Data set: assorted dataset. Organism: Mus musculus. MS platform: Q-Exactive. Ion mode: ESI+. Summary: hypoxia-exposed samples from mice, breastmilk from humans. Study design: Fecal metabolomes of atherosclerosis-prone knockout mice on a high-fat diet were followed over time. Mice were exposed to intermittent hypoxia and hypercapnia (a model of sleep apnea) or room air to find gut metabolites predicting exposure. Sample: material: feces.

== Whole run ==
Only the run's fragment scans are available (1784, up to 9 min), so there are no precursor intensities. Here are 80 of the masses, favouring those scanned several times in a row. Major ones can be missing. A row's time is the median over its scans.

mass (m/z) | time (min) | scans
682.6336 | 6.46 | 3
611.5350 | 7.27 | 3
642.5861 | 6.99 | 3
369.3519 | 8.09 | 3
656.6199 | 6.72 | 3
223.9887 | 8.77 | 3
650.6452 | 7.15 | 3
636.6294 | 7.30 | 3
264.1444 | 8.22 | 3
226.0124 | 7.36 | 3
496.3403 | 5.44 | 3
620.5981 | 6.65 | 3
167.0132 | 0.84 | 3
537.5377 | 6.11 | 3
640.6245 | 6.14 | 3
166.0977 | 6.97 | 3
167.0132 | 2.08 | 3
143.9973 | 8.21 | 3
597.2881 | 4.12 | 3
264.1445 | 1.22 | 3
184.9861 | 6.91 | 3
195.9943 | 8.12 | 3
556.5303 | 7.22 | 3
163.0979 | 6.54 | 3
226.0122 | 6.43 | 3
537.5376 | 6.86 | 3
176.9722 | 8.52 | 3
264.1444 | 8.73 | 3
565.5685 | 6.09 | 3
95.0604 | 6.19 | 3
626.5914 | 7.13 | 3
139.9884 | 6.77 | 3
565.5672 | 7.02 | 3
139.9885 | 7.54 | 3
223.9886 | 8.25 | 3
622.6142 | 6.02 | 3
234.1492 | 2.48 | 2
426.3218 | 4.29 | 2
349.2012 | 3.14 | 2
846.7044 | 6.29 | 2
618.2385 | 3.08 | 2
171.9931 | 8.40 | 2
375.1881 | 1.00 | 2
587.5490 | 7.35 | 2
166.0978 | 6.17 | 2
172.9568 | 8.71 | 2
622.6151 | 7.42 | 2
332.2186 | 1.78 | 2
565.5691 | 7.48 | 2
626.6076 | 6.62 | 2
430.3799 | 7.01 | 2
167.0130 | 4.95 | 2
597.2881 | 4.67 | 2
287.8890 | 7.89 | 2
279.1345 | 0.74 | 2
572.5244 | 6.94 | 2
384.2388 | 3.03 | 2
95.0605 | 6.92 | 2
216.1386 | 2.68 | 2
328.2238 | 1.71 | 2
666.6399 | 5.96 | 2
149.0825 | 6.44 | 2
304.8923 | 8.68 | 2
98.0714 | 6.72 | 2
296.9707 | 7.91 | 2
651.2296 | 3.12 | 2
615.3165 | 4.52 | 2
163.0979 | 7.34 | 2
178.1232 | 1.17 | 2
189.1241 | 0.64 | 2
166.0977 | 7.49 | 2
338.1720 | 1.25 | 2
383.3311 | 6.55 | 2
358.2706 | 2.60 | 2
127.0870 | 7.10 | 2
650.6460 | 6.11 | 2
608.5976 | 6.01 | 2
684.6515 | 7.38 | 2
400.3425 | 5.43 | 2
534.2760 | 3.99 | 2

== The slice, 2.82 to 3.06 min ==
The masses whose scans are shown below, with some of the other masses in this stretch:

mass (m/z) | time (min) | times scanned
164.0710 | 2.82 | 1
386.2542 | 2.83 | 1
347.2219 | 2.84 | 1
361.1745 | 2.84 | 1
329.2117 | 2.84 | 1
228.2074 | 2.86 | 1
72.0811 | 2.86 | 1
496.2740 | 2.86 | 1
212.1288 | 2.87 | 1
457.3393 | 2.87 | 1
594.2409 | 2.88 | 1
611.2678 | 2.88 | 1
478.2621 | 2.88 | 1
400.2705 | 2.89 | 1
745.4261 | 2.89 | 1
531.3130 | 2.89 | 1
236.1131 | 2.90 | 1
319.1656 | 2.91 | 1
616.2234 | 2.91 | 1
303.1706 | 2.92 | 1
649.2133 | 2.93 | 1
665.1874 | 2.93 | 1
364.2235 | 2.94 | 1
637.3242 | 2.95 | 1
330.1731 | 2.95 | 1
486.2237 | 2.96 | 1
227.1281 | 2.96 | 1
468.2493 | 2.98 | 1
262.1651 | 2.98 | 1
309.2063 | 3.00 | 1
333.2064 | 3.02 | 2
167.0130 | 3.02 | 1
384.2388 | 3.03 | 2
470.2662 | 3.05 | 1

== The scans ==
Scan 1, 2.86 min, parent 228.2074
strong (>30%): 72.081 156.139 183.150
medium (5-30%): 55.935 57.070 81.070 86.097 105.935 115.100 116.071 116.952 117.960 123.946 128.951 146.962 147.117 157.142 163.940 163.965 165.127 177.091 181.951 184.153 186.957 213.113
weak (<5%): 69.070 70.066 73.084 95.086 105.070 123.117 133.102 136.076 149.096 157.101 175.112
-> Best ion formula, uncertain: C12H26N3O+. (p = 0.58).
Annotated peaks: 57.070 C4H9+ | 70.066 C4H8N+ | 72.081 C4H10N+ | 81.070 C6H9+ | 86.097 C5H12N+ | 105.070 C8H9+ | 123.117 C9H15+ | 156.139 C9H18NO+ | 183.150 C10H19N2O+

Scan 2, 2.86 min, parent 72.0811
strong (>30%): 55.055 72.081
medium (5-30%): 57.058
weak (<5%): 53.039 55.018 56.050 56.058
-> Best ion formula, uncertain: C4H10N+. (p = 0.87).
Annotated peaks: 55.055 C4H7+ | 72.081 precursor

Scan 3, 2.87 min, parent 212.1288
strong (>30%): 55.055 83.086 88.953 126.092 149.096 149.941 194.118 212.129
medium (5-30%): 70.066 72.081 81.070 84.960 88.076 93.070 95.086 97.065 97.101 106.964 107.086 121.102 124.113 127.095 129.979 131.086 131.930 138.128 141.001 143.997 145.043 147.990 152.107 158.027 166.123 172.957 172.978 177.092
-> C11H18NO3+; most likely C11H17NO3 as [M+H]+. No structure assigned. A better scan would help confirm this. (p = 0.79).
Annotated peaks: 55.055 C4H7+ | 70.066 C4H8N+ | 72.081 C4H10N+ | 81.070 C6H9+ | 83.086 C6H11+ | 88.076 C4H10NO+ | 93.070 C7H9+ | 95.086 C7H11+ | 97.065 C6H9O+ | 97.101 C7H13+ | 107.086 C8H11+ | 121.102 C9H13+ | 124.113 C8H14N+ | 126.092 C7H12NO+ | 131.086 C10H11+ | 138.128 C9H16N+ | 149.096 C10H13O+ | 152.107 C9H14NO+ | 166.123 C10H16NO+ | 177.092 C11H13O2+ | 194.118 C11H16NO2+ | 212.129 precursor

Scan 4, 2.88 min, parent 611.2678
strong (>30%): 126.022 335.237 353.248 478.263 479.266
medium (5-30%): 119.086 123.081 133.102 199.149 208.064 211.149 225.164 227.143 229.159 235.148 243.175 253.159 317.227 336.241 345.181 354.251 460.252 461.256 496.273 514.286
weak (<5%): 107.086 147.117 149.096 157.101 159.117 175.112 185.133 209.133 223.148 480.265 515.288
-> C26H47N2O10S2+; most likely C26H43NO10S2 as [M+NH4]+. No structure assigned. (p = 0.95).
Annotated peaks: 119.086 C9H11+ | 123.081 C8H11O+ | 126.022 C2H8NO3S+ | 133.102 C10H13+ | 149.096 C10H13O+ | 159.117 C12H15+ | 175.112 C12H15O+ | 199.149 C15H19+ | 208.064 C7H14NO4S+ | 211.149 C16H19+ | 225.164 C17H21+ | 227.143 C16H19O+ | 229.159 C16H21O+ | 243.175 C17H23O+ | 514.286 C26H44NO7S+
Possible structures for C26H43NO10S2 [M+NH4]+ (probability): Taurocholenate sulfate, CC(C=CC(=O)NCCS(=O)(=O)O)C1CCC2C3C(O)CC4CC(OS(=O)(=O)O)CCC4(C)C3CC(O)C12C, p=0.10 | CC(CCC(=O)NCCS(=O)(=O)O)C1CCC2C3C(OS(=O)(=O)O)CC4CC(=O)CCC4(C)C3CC(O)C12C (in silico), p=0.07 | CC(CCC(=O)NCCS(=O)(=O)O)C1CCC2C3C(O)CC4CC(=O)CCC4(C)C3CC(OS(=O)(=O)O)C12C (in silico), p=0.04 | not listed, p=0.79

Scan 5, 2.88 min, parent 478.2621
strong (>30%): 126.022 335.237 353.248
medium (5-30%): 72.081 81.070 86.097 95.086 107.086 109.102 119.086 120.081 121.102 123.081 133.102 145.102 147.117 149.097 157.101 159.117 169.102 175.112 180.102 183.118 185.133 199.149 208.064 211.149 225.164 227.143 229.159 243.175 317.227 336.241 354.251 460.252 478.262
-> C26H40NO5S+; most likely C26H43NO7S as [M+H-2H2O]+. No structure assigned. (p = 0.73).
Annotated peaks: 72.081 C4H10N+ | 81.070 C6H9+ | 86.097 C5H12N+ | 95.086 C7H11+ | 107.086 C8H11+ | 109.102 C8H13+ | 119.086 C9H11+ | 120.081 C8H10N+ | 121.102 C9H13+ | 123.081 C8H11O+ | 126.022 C2H8NO3S+ | 133.102 C10H13+ | 145.102 C11H13+ | 147.117 C11H15+ | 149.097 C10H13O+ | 157.101 C12H13+ | 159.117 C12H15+ | 169.102 C13H13+ | 175.112 C12H15O+ | 180.102 C10H14NO2+ | 183.118 C14H15+ | 185.133 C14H17+ | 199.149 C15H19+ | 208.064 C7H14NO4S+ | 211.149 C16H19+ | 225.164 C17H21+ | 227.143 C16H19O+ | 229.159 C16H21O+ | 243.175 C17H23O+ | 317.227 C24H29+ | 335.237 C24H31O+ | 353.248 C24H33O2+ | 460.252 C26H38NO4S+ | 478.262 precursor
Possible structures (probability): CC(CCC(=O)NCCS(=O)(=O)O)C1CCC2C3C=CC4CC(=O)CCC4(C)C3CC(O)C12C as [M+H-H2O]+ (in silico), p=0.07 | CC(CCC(=O)NCCS(=O)(=O)O)C1CCC2=C3CCC4CC(=O)CCC4(C)C3C=CC21C as [M+H]+ (in silico), p=0.04 | not listed, p=0.89

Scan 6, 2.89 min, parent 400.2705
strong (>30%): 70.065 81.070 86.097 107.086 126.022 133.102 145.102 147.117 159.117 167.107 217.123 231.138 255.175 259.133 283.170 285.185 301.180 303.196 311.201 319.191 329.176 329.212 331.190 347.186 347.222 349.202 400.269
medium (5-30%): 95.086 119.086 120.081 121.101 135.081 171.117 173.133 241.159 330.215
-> Best ion formula, uncertain: C21H38NO6+. (p = 0.89).
Annotated peaks: 81.070 C6H9+ | 95.086 C7H11+ | 107.086 C8H11+ | 119.086 C9H11+ | 121.101 C9H13+ | 133.102 C10H13+ | 135.081 C9H11O+ | 145.102 C11H13+ | 147.117 C11H15+ | 159.117 C12H15+ | 167.107 C10H15O2+ | 171.117 C13H15+ | 173.133 C13H17+ | 217.123 C14H17O2+ | 255.175 C18H23O+ | 283.170 C19H23O2+ | 285.185 C19H25O2+ | 301.180 C19H25O3+ | 303.196 C19H27O3+ | 311.201 C21H27O2+ | 319.191 C19H27O4+ | 329.212 C21H29O3+ | 347.222 C21H31O4+ | 400.269 precursor

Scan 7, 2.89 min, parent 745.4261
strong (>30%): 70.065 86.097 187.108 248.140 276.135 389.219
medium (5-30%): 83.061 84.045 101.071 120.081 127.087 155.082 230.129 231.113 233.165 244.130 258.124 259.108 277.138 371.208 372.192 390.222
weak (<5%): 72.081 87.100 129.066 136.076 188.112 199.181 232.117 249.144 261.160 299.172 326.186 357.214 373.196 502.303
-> Best ion formula, uncertain: C36H57N8O9+. (p = 0.69).
Annotated peaks: 70.065 C4H8N+ | 72.081 C4H10N+ | 83.061 C4H7N2+ | 84.045 C4H6NO+ | 86.097 C5H12N+ | 101.071 C4H9N2O+ | 120.081 C8H10N+ | 127.087 C6H11N2O+ | 136.076 C8H10NO+ | 155.082 C7H11N2O2+ | 187.108 C8H15N2O3+ | 199.181 C11H23N2O+ | 230.129 C13H16N3O+ | 231.113 C13H15N2O2+ | 233.165 C14H21N2O+ | 244.130 C10H18N3O4+ | 248.140 C13H18N3O2+ | 258.124 C14H16N3O2+ | 259.108 C14H15N2O3+ | 261.160 C15H21N2O2+ | 276.135 C14H18N3O3+ | 372.192 C20H26N3O4+

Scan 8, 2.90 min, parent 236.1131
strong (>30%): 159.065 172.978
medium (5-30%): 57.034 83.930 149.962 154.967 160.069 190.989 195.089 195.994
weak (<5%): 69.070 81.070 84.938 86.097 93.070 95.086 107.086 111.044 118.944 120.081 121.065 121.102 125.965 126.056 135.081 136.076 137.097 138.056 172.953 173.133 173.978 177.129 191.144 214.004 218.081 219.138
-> [M+NH4]+ of C9H14O6, probably triacetin, CC(=O)OCC(COC(C)=O)OC(C)=O. (p = 0.81).
Annotated peaks: 57.034 C3H5O+ | 107.086 C8H11+ | 159.065 C7H11O4+
Possible structures for C9H14O6 [M+NH4]+ (probability): triacetin, CC(=O)OCC(COC(C)=O)OC(C)=O, p=0.81 | 1,1-diacetyloxypropan-2-yl acetate, CC(=O)OC(C)C(OC(C)=O)OC(C)=O, p=0.04 | not listed, p=0.15

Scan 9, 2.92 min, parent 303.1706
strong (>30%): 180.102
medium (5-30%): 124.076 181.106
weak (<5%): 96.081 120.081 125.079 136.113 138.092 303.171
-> Best ion formula, uncertain: C17H23N2O3+. Possibly formed in the source. (p = 0.53).
Annotated peaks: 124.076 C7H10NO+ | 138.092 C8H12NO+ | 180.102 C10H14NO2+ | 303.171 precursor

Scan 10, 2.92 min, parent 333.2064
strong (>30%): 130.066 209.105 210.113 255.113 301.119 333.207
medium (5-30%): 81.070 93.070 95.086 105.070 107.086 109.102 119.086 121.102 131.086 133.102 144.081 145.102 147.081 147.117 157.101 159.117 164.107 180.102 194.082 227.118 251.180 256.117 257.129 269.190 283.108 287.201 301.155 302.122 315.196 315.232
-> C20H29O4+; most likely C20H28O4 as [M+H]+. No structure assigned. Some main peaks are unassigned, so the spectrum may be mixed.

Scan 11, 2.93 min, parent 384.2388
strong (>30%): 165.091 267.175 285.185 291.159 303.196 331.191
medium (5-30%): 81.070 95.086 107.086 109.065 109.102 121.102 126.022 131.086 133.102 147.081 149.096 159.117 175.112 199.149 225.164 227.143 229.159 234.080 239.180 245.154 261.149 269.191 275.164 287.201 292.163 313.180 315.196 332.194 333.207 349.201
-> C20H34NO6+; most likely C20H30O6 as [M+NH4]+. No structure assigned. (p = 0.87).
Annotated peaks: 81.070 C6H9+ | 95.086 C7H11+ | 107.086 C8H11+ | 109.065 C7H9O+ | 109.102 C8H13+ | 121.102 C9H13+ | 131.086 C10H11+ | 133.102 C10H13+ | 147.081 C10H11O+ | 149.096 C10H13O+ | 159.117 C12H15+ | 165.091 C10H13O2+ | 175.112 C12H15O+ | 199.149 C15H19+ | 225.164 C17H21+ | 239.180 C18H23+ | 267.175 C19H23O+ | 269.191 C19H25O+ | 275.164 C17H23O3+ | 285.185 C19H25O2+ | 287.201 C19H27O2+ | 291.159 C17H23O4+ | 303.196 C19H27O3+ | 313.180 C20H25O3+ | 331.191 C20H27O4+ | 349.201 C20H29O5+

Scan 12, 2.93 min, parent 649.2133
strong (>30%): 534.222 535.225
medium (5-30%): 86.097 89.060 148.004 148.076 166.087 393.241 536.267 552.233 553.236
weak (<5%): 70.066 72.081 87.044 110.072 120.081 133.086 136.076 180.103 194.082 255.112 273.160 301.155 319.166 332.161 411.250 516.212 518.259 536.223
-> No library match. No formula scored well. Low-mass fragments fit 89.060 C4H9O2+, 86.097 C5H12N+.

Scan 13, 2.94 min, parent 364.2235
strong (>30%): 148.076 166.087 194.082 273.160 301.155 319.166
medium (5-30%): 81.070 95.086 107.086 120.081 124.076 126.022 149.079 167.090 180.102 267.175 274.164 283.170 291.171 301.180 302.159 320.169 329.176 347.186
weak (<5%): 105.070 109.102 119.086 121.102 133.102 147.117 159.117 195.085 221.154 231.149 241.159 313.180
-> Best ion formula, uncertain: C19H30N3O4+. A better scan would help confirm this. (p = 0.83).
Annotated peaks: 81.070 C6H9+ | 95.086 C7H11+ | 105.070 C8H9+ | 107.086 C8H11+ | 109.102 C8H13+ | 119.086 C9H11+ | 120.081 C8H10N+ | 121.102 C9H13+ | 124.076 C7H10NO+ | 148.076 C9H10NO+ | 166.087 C9H12NO2+ | 180.102 C10H14NO2+ | 194.082 C10H12NO3+ | 273.160 C16H21N2O2+ | 291.171 C16H23N2O3+ | 301.155 C17H21N2O3+ | 319.166 C17H23N2O4+

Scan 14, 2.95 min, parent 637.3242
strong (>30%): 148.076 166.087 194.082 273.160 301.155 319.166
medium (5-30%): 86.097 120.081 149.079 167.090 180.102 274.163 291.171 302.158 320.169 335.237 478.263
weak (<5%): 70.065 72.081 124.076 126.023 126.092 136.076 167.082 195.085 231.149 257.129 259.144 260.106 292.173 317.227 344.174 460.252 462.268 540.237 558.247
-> Best ion formula, uncertain: C34H45N4O8+. (p = 0.51).
Annotated peaks: 70.065 C4H8N+ | 86.097 C5H12N+ | 120.081 C8H10N+ | 148.076 C9H10NO+ | 166.087 C9H12NO2+ | 180.102 C10H14NO2+ | 194.082 C10H12NO3+ | 231.149 C14H19N2O+ | 273.160 C16H21N2O2+ | 291.171 C16H23N2O3+ | 301.155 C17H21N2O3+ | 319.166 C17H23N2O4+ | 335.237 C24H31O+

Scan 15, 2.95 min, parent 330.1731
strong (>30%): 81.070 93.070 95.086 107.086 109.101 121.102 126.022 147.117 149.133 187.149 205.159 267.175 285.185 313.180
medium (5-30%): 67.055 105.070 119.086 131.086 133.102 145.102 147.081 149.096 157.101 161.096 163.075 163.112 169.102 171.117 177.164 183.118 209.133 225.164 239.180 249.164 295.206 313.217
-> Best ion formula, uncertain: C16H28NO4S+. The call may need more than this one scan. (p = 0.59).
Annotated peaks: 67.055 C5H7+ | 81.070 C6H9+ | 93.070 C7H9+ | 95.086 C7H11+ | 105.070 C8H9+ | 107.086 C8H11+ | 109.101 C8H13+ | 119.086 C9H11+ | 121.102 C9H13+ | 131.086 C10H11+ | 133.102 C10H13+ | 145.102 C11H13+ | 147.081 C10H11O+ | 147.117 C11H15+ | 149.096 C10H13O+ | 149.133 C11H17+ | 157.101 C12H13+ | 161.096 C11H13O+ | 163.075 C10H11O2+ | 163.112 C11H15O+ | 169.102 C13H13+ | 171.117 C13H15+ | 177.164 C13H21+ | 183.118 C14H15+ | 187.149 C14H19+ | 205.159 C14H21O+

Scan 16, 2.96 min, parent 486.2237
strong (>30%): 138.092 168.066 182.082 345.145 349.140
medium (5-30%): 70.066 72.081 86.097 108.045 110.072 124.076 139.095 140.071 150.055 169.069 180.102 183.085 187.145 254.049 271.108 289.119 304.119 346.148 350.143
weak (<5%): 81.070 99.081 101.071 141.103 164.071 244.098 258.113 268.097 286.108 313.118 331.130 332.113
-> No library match. Candidate ion formulas, none certain: C25H32N3O7+ 0.51. Top candidate: [M+H]+ of C25H31N3O7. Under C25H32N3O7+: assigned product ions: 349.140 C17H21N2O6+, 345.145 C18H21N2O5+, 304.119 C16H18NO5+, 289.119 C15H17N2O4+, 286.108 C16H16NO4+, 271.108 C15H15N2O3+, 268.097 C16H14NO3+, 187.145 C9H19N2O2+, 182.082 C9H12NO3+, 180.102 C10H14NO2+, 168.066 C8H10NO3+, 164.071 C9H10NO2+, 150.055 C8H8NO2+, 141.103 C7H13N2O+, 140.071 C7H10NO2+, 138.092 C8H12NO+, 124.076 C7H10NO+, 110.072 C5H8N3+, 108.045 C6H6NO+, 86.097 C5H12N+, 72.081 C4H10N+, 70.066 C4H8N+.

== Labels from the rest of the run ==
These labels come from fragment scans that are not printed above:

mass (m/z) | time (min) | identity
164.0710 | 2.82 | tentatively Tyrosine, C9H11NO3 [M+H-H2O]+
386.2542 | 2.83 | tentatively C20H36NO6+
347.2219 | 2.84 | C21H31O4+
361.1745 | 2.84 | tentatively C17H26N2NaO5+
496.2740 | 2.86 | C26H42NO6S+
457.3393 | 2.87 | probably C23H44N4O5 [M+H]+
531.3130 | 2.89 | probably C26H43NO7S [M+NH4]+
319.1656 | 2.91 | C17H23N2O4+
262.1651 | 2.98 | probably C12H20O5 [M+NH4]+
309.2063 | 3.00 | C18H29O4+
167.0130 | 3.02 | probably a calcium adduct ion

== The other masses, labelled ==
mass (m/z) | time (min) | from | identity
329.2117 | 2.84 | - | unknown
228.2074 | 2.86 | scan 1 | tentatively C12H26N3O+
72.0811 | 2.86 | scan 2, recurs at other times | tentatively C4H10N+ (perhaps background, or a peak's tail)
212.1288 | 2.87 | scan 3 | probably C11H17NO3 [M+H]+
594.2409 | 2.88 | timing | probably [M+H]+ of the molecule that gives 611.2678 (C26H43NO10S2)
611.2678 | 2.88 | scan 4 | probably C26H43NO10S2 [M+NH4]+
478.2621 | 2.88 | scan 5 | probably C26H43NO7S [M+H-2H2O]+
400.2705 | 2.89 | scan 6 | tentatively C21H38NO6+
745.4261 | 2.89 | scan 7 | tentatively C36H57N8O9+
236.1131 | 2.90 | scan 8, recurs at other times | likely triacetin, C9H14O6 [M+NH4]+ (perhaps background, or a peak's tail)
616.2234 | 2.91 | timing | probably [M+Na]+ of the molecule that gives 611.2678 (C26H43NO10S2)
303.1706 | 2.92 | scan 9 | tentatively C17H23N2O3+
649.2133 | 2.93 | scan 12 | unknown
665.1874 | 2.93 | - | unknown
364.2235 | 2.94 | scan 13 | tentatively C19H30N3O4+
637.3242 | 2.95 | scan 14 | tentatively C34H45N4O8+
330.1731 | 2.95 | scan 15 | tentatively C16H28NO4S+
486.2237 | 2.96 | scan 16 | unknown
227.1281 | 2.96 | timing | probably [M+H-H2O]+ of the molecule that gives 262.1651 (C12H20O5)
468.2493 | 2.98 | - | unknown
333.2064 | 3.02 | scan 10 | probably C20H28O4 [M+H]+ (the spectrum may be mixed)
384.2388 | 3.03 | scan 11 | probably C20H30O6 [M+NH4]+
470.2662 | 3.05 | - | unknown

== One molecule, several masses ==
- At 2.88 min, 3 masses probably come from one molecule, C26H43NO10S2: 611.2678 [M+NH4]+, 594.2409 [M+H]+ and 616.2234 [M+Na]+.
- At 2.98 min, 2 masses probably come from one molecule, C12H20O5: 262.1651 [M+NH4]+ and 227.1281 [M+H-H2O]+.